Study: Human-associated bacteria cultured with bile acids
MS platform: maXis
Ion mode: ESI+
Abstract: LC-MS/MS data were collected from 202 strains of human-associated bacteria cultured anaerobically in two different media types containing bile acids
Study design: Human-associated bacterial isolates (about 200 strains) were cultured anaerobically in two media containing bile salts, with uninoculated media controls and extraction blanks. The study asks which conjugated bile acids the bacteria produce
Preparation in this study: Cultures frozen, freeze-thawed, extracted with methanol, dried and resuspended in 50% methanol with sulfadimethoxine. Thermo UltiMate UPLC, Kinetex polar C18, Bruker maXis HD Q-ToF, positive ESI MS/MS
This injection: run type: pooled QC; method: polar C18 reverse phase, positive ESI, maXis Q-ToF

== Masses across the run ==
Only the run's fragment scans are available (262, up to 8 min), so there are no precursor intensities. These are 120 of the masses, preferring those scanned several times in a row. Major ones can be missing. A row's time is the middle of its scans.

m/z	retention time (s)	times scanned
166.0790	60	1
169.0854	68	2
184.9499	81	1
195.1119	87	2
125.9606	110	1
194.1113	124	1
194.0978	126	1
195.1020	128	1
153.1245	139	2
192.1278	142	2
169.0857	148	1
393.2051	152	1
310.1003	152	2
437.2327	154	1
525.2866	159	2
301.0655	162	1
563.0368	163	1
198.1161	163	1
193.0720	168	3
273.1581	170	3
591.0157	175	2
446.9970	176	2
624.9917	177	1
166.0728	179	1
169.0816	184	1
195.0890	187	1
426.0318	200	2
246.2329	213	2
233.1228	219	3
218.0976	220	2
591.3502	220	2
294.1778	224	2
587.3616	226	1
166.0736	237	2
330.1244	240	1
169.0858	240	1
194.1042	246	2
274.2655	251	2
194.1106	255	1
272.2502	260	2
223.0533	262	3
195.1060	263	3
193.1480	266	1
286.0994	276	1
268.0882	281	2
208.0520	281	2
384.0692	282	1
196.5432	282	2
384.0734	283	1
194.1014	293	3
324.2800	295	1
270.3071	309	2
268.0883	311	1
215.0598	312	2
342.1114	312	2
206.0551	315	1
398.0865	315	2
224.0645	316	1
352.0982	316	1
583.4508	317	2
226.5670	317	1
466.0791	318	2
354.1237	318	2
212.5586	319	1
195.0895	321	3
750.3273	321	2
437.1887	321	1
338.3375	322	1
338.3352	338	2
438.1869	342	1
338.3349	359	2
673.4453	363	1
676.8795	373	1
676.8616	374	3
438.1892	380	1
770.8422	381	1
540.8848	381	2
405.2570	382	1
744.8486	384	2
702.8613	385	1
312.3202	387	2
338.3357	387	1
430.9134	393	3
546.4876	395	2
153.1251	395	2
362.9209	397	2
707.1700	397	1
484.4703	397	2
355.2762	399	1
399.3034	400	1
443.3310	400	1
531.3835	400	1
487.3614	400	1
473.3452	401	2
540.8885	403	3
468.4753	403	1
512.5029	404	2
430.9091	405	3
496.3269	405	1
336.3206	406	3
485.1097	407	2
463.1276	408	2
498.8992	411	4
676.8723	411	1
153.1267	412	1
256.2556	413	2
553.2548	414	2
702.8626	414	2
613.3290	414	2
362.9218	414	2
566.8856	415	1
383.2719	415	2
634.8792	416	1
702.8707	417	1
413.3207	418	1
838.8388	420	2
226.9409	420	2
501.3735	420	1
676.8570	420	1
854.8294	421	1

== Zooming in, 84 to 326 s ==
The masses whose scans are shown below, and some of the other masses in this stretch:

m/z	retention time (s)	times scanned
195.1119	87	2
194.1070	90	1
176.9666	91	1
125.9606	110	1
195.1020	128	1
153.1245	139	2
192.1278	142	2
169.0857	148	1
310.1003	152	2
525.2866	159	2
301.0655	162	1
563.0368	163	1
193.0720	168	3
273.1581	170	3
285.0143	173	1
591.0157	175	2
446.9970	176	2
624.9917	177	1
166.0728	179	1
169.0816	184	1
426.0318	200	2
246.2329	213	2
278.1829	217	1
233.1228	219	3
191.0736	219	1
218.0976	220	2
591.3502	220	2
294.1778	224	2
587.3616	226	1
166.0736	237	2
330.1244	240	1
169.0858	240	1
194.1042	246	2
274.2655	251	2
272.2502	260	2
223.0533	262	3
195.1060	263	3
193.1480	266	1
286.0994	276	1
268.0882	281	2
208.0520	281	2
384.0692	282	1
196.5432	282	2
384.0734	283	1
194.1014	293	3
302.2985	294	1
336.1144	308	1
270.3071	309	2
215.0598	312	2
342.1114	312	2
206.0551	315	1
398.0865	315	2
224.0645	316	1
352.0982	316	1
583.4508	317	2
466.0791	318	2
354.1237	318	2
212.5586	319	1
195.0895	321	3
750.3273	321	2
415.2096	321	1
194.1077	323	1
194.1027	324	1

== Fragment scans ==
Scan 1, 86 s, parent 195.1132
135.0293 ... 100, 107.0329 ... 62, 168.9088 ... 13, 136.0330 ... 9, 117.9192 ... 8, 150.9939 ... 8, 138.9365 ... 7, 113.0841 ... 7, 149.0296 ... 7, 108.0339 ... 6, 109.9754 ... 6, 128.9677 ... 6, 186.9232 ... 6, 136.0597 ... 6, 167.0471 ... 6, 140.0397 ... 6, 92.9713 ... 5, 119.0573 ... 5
Best ion formula, uncertain: C10H15N2O2+. Some main peaks are unassigned, so the spectrum may be mixed.

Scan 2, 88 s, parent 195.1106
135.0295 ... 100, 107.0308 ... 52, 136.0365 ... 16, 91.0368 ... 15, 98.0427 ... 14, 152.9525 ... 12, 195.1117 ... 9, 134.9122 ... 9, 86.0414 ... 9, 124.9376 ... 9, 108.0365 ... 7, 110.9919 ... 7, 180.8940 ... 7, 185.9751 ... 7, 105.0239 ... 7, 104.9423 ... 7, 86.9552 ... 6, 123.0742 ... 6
Neutral losses: C3H9N to 136.0365.

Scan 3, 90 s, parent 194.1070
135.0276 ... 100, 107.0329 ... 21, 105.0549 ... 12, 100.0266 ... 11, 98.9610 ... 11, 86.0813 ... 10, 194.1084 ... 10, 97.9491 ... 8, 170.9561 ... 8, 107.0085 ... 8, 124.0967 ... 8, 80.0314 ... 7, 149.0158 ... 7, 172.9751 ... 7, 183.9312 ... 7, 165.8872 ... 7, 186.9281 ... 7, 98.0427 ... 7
Unknown.

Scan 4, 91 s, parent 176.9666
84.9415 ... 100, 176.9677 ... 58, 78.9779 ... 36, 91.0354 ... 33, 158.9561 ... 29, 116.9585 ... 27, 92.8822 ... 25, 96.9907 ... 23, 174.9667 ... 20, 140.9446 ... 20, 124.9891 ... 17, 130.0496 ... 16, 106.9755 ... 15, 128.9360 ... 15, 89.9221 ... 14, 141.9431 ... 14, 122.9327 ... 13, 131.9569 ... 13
Reads as inorganic or metal-containing ion.

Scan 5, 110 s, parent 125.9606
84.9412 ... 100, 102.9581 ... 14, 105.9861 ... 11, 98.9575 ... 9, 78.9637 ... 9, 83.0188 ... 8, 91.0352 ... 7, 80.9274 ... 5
Reads as inorganic or metal-containing ion.

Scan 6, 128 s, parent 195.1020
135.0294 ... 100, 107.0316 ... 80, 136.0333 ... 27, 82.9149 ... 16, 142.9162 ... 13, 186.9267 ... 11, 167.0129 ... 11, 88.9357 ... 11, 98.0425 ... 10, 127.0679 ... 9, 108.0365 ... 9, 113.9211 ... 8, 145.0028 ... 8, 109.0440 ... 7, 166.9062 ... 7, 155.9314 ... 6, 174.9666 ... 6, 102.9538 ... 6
Best ion formula, uncertain: C11H15O3+. A better scan would help confirm this. Some main peaks are unassigned, so the spectrum may be mixed.

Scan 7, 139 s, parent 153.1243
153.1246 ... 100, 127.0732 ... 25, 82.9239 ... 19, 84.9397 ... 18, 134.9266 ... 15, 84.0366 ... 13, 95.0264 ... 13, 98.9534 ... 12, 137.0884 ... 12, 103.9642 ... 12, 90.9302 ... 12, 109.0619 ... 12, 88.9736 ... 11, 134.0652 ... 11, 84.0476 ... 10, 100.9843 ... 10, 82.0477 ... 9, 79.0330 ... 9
Not annotated.

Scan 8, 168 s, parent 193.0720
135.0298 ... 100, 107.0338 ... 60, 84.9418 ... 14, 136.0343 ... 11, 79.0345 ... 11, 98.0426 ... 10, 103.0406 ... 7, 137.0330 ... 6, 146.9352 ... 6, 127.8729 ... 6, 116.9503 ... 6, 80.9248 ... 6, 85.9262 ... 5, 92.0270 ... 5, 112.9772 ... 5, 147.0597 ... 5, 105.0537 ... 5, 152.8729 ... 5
Best ion formula, uncertain: C7H13O6+. A better scan would help confirm this.

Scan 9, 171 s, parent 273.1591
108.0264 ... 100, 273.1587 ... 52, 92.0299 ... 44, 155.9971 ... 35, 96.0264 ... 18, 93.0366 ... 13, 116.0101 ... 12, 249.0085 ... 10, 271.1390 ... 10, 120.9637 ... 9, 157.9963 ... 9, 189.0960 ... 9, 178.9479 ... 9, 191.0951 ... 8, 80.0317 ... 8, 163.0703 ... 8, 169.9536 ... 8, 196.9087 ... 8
Best ion formula, uncertain: C16H21N2O2+. A better scan would help confirm this. Some main peaks are unassigned, so the spectrum may be mixed.

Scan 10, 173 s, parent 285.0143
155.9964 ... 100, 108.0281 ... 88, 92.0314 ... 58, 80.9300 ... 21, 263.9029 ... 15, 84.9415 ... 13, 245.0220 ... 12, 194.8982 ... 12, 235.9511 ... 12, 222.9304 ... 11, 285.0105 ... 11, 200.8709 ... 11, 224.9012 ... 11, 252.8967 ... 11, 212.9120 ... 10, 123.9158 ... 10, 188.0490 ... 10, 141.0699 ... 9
No confident match or formula.

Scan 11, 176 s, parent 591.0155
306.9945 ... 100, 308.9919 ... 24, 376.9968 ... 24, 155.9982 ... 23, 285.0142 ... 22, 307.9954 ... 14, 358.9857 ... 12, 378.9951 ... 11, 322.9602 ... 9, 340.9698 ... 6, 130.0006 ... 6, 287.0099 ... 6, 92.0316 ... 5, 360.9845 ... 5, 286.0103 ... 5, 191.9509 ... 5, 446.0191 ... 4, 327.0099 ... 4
Composition C20H18Cl2N8NaO4S2+; not identified further. A better scan would help confirm this.
Peaks:
130.0006: C4HN3NaO+

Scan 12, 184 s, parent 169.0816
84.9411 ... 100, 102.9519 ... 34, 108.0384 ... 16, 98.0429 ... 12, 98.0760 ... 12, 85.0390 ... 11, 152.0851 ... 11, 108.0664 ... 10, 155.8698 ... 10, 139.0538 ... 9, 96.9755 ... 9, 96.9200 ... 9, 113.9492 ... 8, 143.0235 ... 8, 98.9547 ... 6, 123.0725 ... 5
Fragments with one fitting formula: 108.0664 C3H10NO3+.

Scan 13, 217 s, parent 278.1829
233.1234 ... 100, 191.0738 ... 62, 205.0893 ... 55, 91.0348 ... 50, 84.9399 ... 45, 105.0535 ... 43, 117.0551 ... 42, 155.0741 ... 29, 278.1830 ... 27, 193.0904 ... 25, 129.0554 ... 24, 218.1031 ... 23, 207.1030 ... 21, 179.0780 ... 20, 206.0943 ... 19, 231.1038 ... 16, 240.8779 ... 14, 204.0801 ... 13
Not annotated.

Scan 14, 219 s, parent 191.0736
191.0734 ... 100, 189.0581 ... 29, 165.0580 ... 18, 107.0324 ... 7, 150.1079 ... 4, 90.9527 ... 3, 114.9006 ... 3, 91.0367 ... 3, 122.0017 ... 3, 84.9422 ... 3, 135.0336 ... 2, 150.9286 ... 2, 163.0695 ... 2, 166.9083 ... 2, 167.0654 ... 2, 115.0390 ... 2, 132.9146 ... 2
Fragments with one fitting formula: 115.0390 C5H7O3+. Candidate ion formulas, none certain: C8H15O3S+ 0.10.

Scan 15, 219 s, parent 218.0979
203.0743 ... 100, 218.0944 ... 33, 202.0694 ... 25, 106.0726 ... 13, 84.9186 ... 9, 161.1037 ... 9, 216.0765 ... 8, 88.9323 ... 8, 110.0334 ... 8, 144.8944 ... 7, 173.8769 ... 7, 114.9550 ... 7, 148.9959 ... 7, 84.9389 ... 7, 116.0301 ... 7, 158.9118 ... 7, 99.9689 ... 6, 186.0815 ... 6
Best ion formula, uncertain: C16H12N+. A better scan would help confirm this.

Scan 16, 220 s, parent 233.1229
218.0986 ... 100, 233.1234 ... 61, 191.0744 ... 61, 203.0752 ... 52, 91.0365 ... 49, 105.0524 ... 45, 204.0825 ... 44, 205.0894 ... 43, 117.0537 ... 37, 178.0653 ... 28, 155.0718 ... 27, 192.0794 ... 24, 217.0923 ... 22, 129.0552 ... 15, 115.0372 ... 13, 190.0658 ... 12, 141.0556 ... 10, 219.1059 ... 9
Fragments with one fitting formula: 129.0552 C6H9O3+.

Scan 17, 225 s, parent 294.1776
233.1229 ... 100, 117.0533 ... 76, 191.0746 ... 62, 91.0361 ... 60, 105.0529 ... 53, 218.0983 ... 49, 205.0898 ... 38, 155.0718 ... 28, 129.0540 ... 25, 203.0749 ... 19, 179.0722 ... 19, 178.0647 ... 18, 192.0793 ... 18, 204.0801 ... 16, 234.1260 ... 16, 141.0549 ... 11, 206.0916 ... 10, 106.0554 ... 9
Fragments with one fitting formula: 141.0549 C7H9O3+.

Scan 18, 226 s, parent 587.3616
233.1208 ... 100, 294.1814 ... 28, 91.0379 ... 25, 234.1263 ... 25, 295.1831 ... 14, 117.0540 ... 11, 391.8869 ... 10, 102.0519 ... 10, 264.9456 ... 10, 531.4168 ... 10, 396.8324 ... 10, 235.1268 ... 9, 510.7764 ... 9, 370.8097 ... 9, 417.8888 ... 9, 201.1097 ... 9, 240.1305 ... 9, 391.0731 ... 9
Best ion formula, uncertain: C40H47N2O2+. A better scan would help confirm this.

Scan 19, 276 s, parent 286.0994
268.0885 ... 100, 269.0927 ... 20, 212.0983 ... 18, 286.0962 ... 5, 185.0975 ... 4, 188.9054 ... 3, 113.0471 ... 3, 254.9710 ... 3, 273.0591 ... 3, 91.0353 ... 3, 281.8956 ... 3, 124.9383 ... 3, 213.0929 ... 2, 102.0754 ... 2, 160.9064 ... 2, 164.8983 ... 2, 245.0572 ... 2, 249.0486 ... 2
Best ion formula, uncertain: C17H17ClNO+.
Peaks:
268.0885: C17H15ClN+
286.0962: C17H17ClNO+ precursor

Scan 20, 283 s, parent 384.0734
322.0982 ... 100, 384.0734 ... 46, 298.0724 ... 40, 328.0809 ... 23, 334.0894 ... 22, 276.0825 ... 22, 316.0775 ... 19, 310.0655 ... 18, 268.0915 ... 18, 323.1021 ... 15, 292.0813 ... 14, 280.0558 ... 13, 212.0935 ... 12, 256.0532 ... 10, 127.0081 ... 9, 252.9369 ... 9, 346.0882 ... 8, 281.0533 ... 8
Neutral losses: C3H2O3 to 298.0724. Candidate ion formulas, none certain: C16H14F3N3O3P+ 0.11.

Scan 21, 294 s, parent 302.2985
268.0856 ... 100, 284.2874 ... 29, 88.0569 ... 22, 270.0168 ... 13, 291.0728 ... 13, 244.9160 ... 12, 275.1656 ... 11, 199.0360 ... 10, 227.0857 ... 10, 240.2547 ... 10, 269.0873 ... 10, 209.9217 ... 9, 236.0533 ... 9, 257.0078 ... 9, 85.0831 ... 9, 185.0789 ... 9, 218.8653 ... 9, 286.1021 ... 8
Neutral losses: H2O to 284.2874.

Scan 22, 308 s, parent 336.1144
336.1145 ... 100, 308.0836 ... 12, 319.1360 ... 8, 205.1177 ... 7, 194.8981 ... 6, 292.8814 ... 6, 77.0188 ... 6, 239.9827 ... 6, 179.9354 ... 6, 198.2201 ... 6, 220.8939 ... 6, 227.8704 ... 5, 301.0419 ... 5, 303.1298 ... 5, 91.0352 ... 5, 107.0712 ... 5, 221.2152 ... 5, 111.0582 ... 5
Neutral losses: C2H4 to 308.0836. Fragments with one fitting formula: 107.0712 C4H11O3+.

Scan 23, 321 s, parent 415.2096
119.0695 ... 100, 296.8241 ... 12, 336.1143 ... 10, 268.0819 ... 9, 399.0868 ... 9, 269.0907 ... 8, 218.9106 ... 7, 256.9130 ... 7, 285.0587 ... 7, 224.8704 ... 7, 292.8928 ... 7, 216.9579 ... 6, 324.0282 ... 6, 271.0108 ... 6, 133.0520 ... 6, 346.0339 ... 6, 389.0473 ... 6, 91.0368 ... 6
Best ion formula, uncertain: C24H31O6+. A better scan would help confirm this.
Peaks:
119.0695: C5H11O3+

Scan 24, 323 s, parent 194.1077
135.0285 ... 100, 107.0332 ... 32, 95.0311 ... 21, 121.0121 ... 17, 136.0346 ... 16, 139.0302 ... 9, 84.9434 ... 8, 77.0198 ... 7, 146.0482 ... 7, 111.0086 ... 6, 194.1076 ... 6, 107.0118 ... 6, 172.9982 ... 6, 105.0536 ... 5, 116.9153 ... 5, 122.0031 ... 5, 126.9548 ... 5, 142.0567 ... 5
Unassigned.

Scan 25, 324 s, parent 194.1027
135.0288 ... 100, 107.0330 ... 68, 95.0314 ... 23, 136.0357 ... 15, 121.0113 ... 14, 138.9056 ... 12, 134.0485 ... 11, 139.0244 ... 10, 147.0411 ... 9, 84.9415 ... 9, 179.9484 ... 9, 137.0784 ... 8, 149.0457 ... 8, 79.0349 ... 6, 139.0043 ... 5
Neutral losses: C3H9N to 135.0288. Fragments with one fitting formula: 107.0330 C3H7O4+.

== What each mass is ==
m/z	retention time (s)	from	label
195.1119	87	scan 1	tentatively C10H15N2O2+ (the spectrum may be mixed)
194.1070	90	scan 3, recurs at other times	unassigned (perhaps background, or a peak's tail)
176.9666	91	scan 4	probably an inorganic or metal-containing ion
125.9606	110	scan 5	probably an inorganic or metal-containing ion
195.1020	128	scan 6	tentatively C11H15O3+ (the spectrum may be mixed)
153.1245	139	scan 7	unassigned
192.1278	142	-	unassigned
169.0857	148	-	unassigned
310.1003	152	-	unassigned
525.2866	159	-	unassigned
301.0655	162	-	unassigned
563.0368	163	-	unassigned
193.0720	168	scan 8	tentatively C7H13O6+
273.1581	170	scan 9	tentatively C16H21N2O2+ (the spectrum may be mixed)
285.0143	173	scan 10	unassigned
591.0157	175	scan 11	probably C20H18Cl2N8NaO4S2+
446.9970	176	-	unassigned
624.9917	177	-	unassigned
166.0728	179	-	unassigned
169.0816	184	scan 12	unassigned
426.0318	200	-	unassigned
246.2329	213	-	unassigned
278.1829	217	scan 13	unassigned
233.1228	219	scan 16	unassigned
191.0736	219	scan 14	unassigned
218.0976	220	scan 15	tentatively C16H12N+
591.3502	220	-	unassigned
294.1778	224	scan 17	unassigned
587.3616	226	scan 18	tentatively C40H47N2O2+
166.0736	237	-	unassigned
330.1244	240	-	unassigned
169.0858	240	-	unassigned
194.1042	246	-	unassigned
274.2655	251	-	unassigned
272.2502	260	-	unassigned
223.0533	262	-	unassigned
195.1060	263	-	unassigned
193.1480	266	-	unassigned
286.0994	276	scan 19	tentatively C17H17ClNO+
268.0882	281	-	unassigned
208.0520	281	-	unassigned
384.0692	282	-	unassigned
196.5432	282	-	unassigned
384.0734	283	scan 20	unassigned
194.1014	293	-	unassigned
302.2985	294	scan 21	unassigned
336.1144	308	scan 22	unassigned
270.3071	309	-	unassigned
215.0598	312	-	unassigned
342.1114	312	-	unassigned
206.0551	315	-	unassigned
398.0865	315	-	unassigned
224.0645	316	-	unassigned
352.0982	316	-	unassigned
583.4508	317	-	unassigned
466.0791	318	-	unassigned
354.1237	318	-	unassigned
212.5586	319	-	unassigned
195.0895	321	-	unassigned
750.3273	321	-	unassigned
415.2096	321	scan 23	tentatively C24H31O6+
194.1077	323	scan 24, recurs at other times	unassigned (perhaps background, or a peak's tail)
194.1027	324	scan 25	unassigned